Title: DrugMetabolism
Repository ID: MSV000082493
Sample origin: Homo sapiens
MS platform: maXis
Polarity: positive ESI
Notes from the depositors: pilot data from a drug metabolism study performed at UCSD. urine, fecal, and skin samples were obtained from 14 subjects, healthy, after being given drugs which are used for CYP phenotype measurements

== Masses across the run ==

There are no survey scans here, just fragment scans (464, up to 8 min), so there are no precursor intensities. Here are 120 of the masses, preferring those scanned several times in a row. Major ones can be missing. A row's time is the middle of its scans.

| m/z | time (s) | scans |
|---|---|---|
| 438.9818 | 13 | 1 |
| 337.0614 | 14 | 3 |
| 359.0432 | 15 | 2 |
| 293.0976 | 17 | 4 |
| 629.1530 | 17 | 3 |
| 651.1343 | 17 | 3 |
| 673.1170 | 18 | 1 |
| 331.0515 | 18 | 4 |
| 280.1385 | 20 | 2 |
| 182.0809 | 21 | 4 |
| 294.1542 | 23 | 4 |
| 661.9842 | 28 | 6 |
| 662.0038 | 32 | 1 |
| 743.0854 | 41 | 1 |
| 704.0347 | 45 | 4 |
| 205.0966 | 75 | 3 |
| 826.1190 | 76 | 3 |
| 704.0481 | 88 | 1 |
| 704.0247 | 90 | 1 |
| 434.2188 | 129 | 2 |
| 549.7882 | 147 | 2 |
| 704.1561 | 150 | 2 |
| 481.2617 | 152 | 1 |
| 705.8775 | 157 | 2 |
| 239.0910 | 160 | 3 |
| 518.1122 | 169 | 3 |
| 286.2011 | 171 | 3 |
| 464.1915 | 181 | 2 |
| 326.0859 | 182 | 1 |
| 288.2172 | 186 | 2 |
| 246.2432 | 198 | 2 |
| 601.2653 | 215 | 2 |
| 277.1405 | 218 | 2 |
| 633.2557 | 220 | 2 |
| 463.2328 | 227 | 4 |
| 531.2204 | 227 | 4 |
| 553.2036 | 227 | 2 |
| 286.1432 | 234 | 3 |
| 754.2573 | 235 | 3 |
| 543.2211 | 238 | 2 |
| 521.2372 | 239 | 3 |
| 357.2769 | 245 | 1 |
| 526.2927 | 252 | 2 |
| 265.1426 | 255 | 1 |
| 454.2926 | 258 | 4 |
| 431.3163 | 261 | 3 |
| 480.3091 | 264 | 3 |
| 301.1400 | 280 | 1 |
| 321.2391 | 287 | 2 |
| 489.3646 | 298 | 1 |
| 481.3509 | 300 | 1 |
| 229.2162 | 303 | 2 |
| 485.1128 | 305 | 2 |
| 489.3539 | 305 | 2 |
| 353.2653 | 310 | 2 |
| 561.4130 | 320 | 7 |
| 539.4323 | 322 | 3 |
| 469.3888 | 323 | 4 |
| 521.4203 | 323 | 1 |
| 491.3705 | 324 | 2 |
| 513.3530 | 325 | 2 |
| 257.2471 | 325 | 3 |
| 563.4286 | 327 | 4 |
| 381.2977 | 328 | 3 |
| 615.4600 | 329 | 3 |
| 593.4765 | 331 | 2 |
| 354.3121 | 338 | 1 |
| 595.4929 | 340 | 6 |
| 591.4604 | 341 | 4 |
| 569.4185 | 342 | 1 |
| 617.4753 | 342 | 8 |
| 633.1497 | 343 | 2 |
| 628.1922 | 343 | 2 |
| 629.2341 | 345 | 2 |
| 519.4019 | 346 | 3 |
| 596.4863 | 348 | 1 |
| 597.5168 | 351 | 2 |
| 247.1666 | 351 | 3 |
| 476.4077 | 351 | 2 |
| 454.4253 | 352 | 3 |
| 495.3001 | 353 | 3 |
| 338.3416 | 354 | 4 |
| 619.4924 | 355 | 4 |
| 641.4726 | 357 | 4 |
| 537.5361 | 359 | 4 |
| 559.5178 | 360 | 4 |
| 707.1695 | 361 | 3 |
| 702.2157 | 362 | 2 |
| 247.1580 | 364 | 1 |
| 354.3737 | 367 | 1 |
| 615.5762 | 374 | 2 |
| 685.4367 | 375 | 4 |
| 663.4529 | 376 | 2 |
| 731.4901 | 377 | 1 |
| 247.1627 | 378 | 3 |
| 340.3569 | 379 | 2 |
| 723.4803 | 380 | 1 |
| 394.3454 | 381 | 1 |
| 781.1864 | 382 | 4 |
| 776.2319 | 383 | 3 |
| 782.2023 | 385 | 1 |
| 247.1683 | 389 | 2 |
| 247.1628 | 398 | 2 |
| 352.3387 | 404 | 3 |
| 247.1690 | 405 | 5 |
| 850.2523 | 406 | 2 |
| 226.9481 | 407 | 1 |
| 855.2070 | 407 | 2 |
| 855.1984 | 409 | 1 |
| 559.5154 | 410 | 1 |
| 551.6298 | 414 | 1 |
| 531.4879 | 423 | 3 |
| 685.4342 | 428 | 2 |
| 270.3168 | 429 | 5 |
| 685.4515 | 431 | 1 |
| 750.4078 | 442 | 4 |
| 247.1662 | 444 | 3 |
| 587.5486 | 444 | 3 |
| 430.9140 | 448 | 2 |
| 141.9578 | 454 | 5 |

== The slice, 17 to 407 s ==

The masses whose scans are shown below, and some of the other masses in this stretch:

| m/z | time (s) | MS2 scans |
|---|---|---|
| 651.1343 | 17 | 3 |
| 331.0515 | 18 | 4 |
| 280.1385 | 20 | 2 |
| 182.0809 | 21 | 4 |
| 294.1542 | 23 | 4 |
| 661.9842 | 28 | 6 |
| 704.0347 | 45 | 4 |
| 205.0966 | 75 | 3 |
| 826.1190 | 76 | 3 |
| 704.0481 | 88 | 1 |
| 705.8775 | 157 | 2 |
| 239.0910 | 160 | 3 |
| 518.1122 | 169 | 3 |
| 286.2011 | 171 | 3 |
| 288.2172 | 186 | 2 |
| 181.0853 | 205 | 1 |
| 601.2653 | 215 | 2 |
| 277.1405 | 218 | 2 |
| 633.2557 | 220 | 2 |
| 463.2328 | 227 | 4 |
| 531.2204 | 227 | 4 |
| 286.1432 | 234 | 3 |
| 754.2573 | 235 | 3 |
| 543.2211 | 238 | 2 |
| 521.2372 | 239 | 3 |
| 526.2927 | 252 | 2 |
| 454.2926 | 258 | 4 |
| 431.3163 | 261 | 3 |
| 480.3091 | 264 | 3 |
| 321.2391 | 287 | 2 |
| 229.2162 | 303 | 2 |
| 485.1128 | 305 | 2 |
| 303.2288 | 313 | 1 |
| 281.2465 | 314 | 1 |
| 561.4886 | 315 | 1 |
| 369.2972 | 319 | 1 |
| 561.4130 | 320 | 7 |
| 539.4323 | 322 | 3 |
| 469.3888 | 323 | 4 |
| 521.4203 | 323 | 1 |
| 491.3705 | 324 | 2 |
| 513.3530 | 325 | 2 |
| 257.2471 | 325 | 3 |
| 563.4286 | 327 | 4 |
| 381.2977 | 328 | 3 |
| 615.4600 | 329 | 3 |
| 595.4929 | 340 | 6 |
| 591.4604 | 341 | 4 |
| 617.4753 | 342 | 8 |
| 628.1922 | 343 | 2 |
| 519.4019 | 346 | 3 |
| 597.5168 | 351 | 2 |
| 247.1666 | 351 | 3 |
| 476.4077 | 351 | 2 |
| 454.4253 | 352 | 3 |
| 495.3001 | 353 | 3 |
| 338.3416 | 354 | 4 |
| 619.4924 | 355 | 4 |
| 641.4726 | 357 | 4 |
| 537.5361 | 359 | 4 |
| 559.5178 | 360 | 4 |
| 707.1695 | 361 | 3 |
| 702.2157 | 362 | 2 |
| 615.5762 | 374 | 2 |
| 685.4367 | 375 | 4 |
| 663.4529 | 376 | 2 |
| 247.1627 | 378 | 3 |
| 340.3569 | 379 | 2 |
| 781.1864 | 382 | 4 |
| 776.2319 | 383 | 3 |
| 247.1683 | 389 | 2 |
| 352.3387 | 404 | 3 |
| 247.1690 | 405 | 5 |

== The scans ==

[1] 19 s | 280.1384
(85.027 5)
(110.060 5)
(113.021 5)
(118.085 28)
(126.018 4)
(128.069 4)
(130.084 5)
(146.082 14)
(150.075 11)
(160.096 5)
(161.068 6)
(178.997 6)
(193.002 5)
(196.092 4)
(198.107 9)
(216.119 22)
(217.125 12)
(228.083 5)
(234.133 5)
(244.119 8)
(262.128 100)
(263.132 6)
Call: C11H22NO7+; most likely C11H21NO7 as [M+H]+. No structure assigned. (p = 0.95). Class: Carboxylic acids and derivatives.
Candidates for C11H21NO7 [M+H]+, with the chance of each: N-(1-Deoxy-1-fructosyl)valine, CC(C)C(NCC1(O)OC(CO)C(O)C1O)C(=O)O: 0.07 | CC(C)C(NC(C=O)C(O)C(O)C(O)CO)C(=O)O: 0.07 | N-(1-deoxy-fructopyranos-1-yl)-valine betaine, CC(C)C(NCC1(O)OCC(O)C(O)C1O)C(=O)O: 0.04 | none of these: 0.82
Assigned peaks: 85.027 = C4H5O2+ | 110.060 = C6H8NO+ | 118.085 = C5H12NO2+ | 126.018 = C5H4NO3+ | 128.069 = C6H10NO2+ | 146.082 = C6H12NO3+ | 150.075 = C5H12NO4+ | 160.096 = C7H14NO3+ | 234.133 = C10H20NO5+ (loss of CH2O2) | 244.119 = C11H18NO5+ (loss of 2 H2O) | 262.128 = C11H20NO6+ (loss of H2O)

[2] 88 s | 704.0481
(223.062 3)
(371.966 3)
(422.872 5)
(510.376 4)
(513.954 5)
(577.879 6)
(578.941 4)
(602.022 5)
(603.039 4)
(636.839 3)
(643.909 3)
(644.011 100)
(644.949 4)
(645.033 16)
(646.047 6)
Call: Best formula C19H21ClF3N3O20 as [M+H]+; not identified further.
Assigned peaks: 644.011 = C18H18ClF3NO19+ (loss of CH4N2O)

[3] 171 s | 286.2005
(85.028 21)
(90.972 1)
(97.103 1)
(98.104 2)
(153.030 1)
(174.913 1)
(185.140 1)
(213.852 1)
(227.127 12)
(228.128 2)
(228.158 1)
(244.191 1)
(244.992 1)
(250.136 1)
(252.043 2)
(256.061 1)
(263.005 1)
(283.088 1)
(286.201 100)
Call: Composition C15H28NO4+; not identified further. (p = 0.97). Class: Fatty Acyls.
Assigned peaks: 85.028 = C4H5O2+ | 227.127 = C12H19O4+ (loss of C3H9N) | 228.158 = C12H22NO3+ (loss of C3H6O) | 244.191 = C13H26NO3+ (loss of C2H2O) | 286.201 = precursor

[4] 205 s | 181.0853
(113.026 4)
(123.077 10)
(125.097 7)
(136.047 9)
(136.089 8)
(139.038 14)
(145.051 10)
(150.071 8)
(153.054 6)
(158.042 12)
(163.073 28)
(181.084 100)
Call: C10H13O3+; most likely C10H12O3 as [M+H]+. No structure assigned. (p = 0.93).
Assigned peaks: 125.097 = C8H13O+ (loss of C2O2) | 139.038 = C7H7O3+ (loss of C3H6) | 153.054 = C8H9O3+ (loss of C2H4) | 163.073 = C10H11O2+ (loss of H2O) | 181.084 = precursor

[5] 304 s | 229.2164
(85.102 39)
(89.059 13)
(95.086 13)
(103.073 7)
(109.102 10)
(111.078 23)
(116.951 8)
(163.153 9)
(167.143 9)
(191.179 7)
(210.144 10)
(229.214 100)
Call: C14H29O2+; most likely C14H28O2 as [M+H]+. No structure assigned. (p = 0.99). Class: Fatty Acyls.
Assigned peaks: 85.102 = C6H13+ | 95.086 = C7H11+ | 103.073 = C5H11O2+ | 109.102 = C8H13+ | 167.143 = C11H19O+ | 229.214 = precursor

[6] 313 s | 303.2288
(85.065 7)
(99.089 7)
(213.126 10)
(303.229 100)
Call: Composition C18H32NaO2+; not identified further. This ion alone may not settle the call.

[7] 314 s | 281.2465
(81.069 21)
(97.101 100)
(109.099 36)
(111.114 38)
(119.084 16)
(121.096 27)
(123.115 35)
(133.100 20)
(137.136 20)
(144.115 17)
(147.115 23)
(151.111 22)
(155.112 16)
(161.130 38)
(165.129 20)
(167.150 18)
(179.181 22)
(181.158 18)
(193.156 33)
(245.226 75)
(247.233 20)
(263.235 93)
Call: Composition C18H33O2+; not identified further. (p = 1.00).
Assigned peaks: 81.069 = C6H9+ | 97.101 = C7H13+ | 119.084 = C9H11+ | 123.115 = C9H15+ | 133.100 = C10H13+ | 147.115 = C11H15+ | 151.111 = C10H15O+ | 181.158 = C12H21O+ | 193.156 = C13H21O+ (loss of C5H12O) | 245.226 = C18H29+ (loss of 2 H2O) | 263.235 = C18H31O+ (loss of H2O)

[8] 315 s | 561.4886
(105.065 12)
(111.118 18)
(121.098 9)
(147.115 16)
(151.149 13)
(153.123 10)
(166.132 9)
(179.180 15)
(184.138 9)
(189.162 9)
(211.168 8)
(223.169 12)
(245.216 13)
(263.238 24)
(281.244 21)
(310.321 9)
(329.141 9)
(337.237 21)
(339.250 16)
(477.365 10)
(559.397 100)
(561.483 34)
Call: Composition C36H65O4+; not identified further. This scan alone may not settle the call.

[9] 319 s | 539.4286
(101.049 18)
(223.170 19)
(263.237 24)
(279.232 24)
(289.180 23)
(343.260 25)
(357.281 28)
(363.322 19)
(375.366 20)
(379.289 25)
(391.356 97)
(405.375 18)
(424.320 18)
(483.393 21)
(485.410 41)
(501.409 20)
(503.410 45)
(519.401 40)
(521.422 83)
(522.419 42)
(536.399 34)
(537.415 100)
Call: Tentative composition C32H59O6+. This scan alone may not settle the call.

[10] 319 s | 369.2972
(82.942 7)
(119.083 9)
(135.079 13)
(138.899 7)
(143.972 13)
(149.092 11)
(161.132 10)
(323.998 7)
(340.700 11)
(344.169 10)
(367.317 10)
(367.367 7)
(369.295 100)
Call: Composition C20H42NaO4+; not identified further. This ion alone may not settle the call.

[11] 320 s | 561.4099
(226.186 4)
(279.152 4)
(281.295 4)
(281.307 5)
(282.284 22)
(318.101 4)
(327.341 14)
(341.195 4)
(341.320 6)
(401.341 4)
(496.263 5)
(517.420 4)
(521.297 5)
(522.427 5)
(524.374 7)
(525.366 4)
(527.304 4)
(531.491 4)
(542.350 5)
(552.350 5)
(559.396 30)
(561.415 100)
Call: Tentative composition C34H57O6+. This scan alone may not settle the call.

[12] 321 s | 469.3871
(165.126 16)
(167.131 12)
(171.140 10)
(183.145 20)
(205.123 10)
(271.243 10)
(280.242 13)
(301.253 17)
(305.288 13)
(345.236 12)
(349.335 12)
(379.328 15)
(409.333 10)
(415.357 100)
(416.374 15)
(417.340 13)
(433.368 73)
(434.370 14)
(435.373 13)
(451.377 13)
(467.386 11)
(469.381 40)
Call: Tentative composition C28H53O5+. This scan alone may not settle the call. (p = 0.75).
Assigned peaks: 165.126 = C11H17O+ | 205.123 = C13H17O2+ | 409.333 = C25H45O4+ (loss of C3H8O) | 415.357 = C28H47O2+ (loss of 3 H2O) | 433.368 = C28H49O3+ (loss of 2 H2O) | 451.377 = C28H51O4+ (loss of H2O) | 469.381 = precursor

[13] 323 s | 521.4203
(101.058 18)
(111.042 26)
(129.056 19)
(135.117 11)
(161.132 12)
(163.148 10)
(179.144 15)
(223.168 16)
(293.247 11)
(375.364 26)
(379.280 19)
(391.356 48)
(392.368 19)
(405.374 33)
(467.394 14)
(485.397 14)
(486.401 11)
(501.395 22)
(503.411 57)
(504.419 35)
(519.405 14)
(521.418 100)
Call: Tentative composition C32H57O5+. This scan alone may not settle the call. (p = 0.77).
Assigned peaks: 101.058 = C5H9O2+ | 111.042 = C6H7O2+ | 129.056 = C6H9O3+ | 135.117 = C10H15+ | 161.132 = C12H17+ | 163.148 = C12H19+ | 179.144 = C12H19O+ | 223.168 = C14H23O2+ | 293.247 = C19H33O2+ | 375.364 = C26H47O+ | 379.280 = C23H39O4+ | 391.356 = C26H47O2+ | 405.374 = C27H49O2+ | 485.397 = C32H53O3+ (loss of 2 H2O) | 503.411 = C32H55O4+ (loss of H2O) | 521.418 = precursor

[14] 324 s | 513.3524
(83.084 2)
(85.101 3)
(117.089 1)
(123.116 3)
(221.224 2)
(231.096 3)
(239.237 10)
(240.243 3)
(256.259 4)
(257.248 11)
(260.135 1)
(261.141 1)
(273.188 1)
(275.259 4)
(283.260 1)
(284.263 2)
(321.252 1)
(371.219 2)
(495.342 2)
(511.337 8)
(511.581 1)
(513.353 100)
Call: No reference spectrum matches. Candidate ion formulas, none certain: C27H49N2O7+ 0.72. Top candidate: [M+H]+ of C27H48N2O7. Under C27H49N2O7+: assigned product ions: 495.342 C27H47N2O6+, 371.219 C18H31N2O6+, 321.252 C19H33N2O2+, 283.260 C18H35O2+, 275.259 C16H35O3+, 261.141 C11H21N2O5+, 257.248 C16H33O2+, 239.237 C16H31O+, 231.096 C9H15N2O5+, 221.224 C16H29+, 123.116 C9H15+, 117.089 C6H13O2+, 85.101 C6H13+, 83.084 C6H11+. Mass differences fit H2O to 495.342.

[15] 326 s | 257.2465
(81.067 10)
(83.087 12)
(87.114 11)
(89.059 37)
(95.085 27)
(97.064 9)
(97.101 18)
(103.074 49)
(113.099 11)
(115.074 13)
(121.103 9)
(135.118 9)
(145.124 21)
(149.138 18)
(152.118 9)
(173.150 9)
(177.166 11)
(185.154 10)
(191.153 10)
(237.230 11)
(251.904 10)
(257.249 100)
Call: Composition C16H33O2+; not identified further. (p = 0.99).
Assigned peaks: 83.087 = C6H11+ | 95.085 = C7H11+ | 97.064 = C6H9O+ | 97.101 = C7H13+ | 103.074 = C5H11O2+ | 115.074 = C6H11O2+ | 135.118 = C10H15+ | 185.154 = C11H21O2+ (loss of C5H12) | 257.249 = precursor

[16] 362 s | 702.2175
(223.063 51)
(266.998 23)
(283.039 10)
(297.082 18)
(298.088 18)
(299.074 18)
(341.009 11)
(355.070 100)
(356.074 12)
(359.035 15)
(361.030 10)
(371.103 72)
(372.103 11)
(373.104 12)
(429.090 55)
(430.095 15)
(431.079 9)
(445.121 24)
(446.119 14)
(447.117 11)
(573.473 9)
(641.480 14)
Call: Likely siloxane background ion. (p = 0.95)

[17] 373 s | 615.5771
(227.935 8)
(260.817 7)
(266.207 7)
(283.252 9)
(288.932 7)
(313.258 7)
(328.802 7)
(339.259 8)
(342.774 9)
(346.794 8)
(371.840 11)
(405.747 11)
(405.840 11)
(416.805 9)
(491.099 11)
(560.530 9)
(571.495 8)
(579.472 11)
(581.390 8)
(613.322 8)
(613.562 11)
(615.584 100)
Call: Tentative composition C38H76N2NaO2+. This ion alone may not settle the call.

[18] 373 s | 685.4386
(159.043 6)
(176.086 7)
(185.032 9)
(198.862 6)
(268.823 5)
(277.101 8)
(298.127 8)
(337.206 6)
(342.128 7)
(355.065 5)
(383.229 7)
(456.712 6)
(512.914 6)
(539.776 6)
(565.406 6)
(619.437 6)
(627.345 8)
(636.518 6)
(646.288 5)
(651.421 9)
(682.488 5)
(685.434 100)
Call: Tentative composition C42H63NaO4P+. This ion alone may not settle the call.

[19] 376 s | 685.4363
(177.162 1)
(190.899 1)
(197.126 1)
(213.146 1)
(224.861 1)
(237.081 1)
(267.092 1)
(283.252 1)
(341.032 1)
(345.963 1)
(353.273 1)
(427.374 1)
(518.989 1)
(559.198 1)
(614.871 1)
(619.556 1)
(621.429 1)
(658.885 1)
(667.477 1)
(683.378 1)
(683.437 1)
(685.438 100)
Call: Composition C42H63NaO4P+; not identified further. This ion alone may not settle the call.

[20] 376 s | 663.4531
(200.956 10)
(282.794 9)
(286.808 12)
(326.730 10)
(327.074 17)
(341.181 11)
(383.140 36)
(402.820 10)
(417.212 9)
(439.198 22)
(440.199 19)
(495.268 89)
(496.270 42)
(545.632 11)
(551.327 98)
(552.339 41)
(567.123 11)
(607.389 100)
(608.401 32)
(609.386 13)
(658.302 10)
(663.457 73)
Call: Tentative: Tris(2,4-di-tert-butylphenyl)phosphate (C42H63O4P, [M+H]+), CC(C)(C)c1ccc(OP(=O)(Oc2ccc(C(C)(C)C)cc2C(C)(C)C)Oc2ccc(C(C)(C)C)cc2C(C)(C)C)c(C(C)(C)C)c1, or a close isomer. (Organic acids and derivatives > Organic phosphoric acids and derivatives).
Assigned peaks: 327.074 = C18H16O4P+ | 383.140 = C22H24O4P+ | 495.268 = C30H40O4P+ | 551.327 = C34H48O4P+ | 607.389 = C38H56O4P+ (loss of C4H8) | 663.457 = precursor

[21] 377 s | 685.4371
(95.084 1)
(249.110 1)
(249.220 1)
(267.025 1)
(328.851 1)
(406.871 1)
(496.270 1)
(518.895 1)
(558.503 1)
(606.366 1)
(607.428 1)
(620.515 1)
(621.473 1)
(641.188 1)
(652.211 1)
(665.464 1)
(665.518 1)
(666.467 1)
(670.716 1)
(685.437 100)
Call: Comes out with scan 20, and together they fit one molecule, C42H63O4P, as [M+H]+ there and [M+Na]+ here. The ion is then C42H63NaO4P+.

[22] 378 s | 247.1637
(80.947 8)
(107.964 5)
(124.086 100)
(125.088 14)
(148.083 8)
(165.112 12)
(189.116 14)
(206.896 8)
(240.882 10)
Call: Tentative composition C12H19N6+. This scan alone may not settle the call. (p = 0.89).
Assigned peaks: 124.086 = C6H10N3+ | 165.112 = C8H13N4+ (loss of C4H6N2)

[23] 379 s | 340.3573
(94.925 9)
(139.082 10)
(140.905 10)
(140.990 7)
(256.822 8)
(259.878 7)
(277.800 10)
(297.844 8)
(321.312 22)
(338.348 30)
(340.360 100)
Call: Tentative composition C22H46NO+. This scan alone may not settle the call.

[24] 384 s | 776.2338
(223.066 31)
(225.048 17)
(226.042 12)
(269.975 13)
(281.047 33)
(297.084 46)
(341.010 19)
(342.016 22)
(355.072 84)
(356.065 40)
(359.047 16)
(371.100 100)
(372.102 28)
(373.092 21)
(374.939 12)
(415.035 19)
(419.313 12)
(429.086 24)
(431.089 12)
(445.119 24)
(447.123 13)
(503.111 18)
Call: Likely siloxane background ion. This scan alone may not settle the call. (p = 0.93)

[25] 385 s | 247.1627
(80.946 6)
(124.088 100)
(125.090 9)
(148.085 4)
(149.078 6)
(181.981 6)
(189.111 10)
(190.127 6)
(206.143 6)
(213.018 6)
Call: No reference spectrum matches. Candidate ion formulas, none certain: C11H23N2O4+ 0.12.

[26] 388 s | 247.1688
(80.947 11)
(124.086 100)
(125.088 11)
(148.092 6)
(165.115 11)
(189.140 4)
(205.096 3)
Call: Tentative composition C12H19N6+. This scan alone may not settle the call. (p = 0.88).
Assigned peaks: 124.086 = C6H10N3+

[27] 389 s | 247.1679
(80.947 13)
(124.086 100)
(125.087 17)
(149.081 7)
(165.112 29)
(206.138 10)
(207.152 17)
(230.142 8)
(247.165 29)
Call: Tentative composition C12H19N6+. (p = 0.74).
Assigned peaks: 124.086 = C6H10N3+ | 149.081 = C7H9N4+ (loss of C5H10N2) | 165.112 = C8H13N4+ (loss of C4H6N2) | 206.138 = C10H16N5+ (loss of C2H3N) | 247.165 = precursor

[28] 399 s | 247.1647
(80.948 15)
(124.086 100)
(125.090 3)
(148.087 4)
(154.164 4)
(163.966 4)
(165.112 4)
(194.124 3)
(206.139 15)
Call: Tentative composition C12H19N6+. This scan alone may not settle the call. (p = 0.82).
Assigned peaks: 124.086 = C6H10N3+ | 165.112 = C8H13N4+ (loss of C4H6N2) | 206.139 = C10H16N5+ (loss of C2H3N)

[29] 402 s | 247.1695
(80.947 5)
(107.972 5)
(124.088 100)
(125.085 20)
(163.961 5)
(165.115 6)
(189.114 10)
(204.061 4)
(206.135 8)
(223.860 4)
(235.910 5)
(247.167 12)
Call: Tentative composition C16H23O2+. This scan alone may not settle the call. (p = 0.78)

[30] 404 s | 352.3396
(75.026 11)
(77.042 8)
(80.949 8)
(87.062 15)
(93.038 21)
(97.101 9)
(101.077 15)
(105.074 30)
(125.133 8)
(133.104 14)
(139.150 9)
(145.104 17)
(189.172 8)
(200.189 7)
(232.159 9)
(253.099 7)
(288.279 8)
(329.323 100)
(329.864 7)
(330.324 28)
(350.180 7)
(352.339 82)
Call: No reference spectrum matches. Formula: undetermined. Fragments with one fitting formula: 125.133 C9H17+, 97.101 C7H13+.

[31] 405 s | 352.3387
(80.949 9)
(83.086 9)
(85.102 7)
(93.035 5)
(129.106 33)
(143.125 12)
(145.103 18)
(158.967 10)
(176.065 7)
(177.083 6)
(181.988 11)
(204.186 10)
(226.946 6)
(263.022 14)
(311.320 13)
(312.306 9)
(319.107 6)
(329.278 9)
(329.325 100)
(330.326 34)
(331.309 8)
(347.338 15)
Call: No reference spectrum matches. Formula: undetermined. Fragments with one fitting formula: 85.102 C6H13+, 83.086 C6H11+.

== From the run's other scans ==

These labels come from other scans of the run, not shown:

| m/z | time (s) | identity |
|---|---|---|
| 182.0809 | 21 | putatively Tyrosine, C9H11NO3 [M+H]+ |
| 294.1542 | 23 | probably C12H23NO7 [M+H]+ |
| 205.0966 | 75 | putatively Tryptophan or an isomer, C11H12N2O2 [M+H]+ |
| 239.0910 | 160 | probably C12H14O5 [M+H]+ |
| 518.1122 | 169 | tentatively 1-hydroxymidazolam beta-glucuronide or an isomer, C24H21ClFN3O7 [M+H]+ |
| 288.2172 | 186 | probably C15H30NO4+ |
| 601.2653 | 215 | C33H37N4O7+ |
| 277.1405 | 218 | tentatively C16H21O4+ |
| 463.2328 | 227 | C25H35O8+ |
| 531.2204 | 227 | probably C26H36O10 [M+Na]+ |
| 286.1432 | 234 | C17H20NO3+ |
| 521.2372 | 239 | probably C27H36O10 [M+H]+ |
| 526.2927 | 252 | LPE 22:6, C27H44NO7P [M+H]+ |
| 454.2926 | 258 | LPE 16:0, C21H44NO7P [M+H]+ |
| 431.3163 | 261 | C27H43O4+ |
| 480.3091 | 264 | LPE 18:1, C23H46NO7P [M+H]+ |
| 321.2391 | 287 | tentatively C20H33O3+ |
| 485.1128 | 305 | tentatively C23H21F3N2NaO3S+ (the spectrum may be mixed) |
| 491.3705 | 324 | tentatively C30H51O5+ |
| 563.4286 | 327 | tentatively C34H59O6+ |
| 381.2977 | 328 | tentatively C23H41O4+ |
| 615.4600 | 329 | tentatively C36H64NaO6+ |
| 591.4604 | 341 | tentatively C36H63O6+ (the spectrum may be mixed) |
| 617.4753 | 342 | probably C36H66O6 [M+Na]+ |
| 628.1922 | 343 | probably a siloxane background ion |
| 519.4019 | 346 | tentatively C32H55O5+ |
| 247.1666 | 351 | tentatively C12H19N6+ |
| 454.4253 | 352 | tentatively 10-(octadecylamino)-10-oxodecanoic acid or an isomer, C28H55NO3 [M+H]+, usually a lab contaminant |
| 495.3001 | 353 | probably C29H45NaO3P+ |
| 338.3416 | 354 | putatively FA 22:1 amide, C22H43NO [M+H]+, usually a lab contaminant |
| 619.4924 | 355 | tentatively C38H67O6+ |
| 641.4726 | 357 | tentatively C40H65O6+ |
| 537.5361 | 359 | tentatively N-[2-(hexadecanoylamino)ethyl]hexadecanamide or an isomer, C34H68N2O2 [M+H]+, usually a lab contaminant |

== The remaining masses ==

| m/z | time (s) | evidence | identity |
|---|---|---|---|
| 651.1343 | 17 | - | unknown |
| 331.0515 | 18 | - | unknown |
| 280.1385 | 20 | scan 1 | probably C11H21NO7 [M+H]+ |
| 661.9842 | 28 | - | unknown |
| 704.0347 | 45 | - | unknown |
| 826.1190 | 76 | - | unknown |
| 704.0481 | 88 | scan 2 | probably C19H21ClF3N3O20 [M+H]+ |
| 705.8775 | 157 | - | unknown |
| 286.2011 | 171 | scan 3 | C15H28NO4+ |
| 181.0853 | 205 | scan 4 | probably C10H12O3 [M+H]+ |
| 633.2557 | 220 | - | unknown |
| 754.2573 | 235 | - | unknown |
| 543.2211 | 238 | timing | probably [M+Na]+ of the molecule that gives 521.2372 (C27H36O10) |
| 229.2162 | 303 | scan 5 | probably C14H28O2 [M+H]+ |
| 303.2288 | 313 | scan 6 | probably C18H32NaO2+ |
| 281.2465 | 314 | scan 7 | C18H33O2+ |
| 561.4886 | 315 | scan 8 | probably C36H65O4+ |
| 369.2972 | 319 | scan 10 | probably C20H42NaO4+ |
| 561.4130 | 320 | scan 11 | tentatively C34H57O6+ |
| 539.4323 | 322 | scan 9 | tentatively C32H59O6+ |
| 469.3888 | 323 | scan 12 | tentatively C28H53O5+ |
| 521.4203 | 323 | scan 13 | tentatively C32H57O5+ |
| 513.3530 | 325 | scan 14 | unknown |
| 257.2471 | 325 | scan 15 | C16H33O2+ |
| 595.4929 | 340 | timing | probably [M+H]+ of the molecule that gives 617.4753 (C36H66O6) |
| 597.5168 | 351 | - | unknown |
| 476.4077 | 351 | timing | probably [M+Na]+ of the molecule that gives 454.4253 (tentatively 10-(octadecylamino)-10-oxodecanoic acid or an isomer), usually a lab contaminant |
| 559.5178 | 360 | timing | probably [M+Na]+ of the molecule that gives 537.5361 (tentatively N-[2-(hexadecanoylamino)ethyl]hexadecanamide or an isomer), usually a lab contaminant |
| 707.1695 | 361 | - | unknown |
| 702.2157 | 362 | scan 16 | probably a siloxane background ion |
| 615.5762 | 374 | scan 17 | tentatively C38H76N2NaO2+ |
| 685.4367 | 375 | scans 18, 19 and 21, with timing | probably [M+Na]+ of the molecule that gives 663.4529 (tentatively Tris(2,4-di-tert-butylphenyl)phosphate or an isomer), usually a lab contaminant |
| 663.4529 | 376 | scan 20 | tentatively Tris(2,4-di-tert-butylphenyl)phosphate or an isomer, C42H63O4P [M+H]+, usually a lab contaminant |
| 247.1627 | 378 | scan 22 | tentatively C12H19N6+ |
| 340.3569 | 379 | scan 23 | tentatively C22H46NO+ |
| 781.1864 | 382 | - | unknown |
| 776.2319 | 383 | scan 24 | probably a siloxane background ion |
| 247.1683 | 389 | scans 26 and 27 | tentatively C12H19N6+ |
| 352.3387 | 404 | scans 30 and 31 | unknown |
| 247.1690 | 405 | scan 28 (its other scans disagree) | tentatively C12H19N6+ |

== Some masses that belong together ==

- At 239 s, 2 masses probably come from one molecule, C27H36O10: 521.2372 [M+H]+ and 543.2211 [M+Na]+.
- At 342 s, 2 masses probably come from one molecule, C36H66O6: 617.4753 [M+Na]+ and 595.4929 [M+H]+.
- At 352 s, 2 masses probably come from one molecule, tentatively 10-(octadecylamino)-10-oxodecanoic acid or an isomer (C28H55NO3), usually a lab contaminant: 454.4253 [M+H]+ and 476.4077 [M+Na]+.
- At 359 s, 2 masses probably come from one molecule, tentatively N-[2-(hexadecanoylamino)ethyl]hexadecanamide or an isomer (C34H68N2O2), usually a lab contaminant: 537.5361 [M+H]+ and 559.5178 [M+Na]+.
- At 376 s, 2 masses probably come from one molecule, tentatively Tris(2,4-di-tert-butylphenyl)phosphate or an isomer (C42H63O4P), usually a lab contaminant: 663.4529 [M+H]+ and 685.4367 [M+Na]+.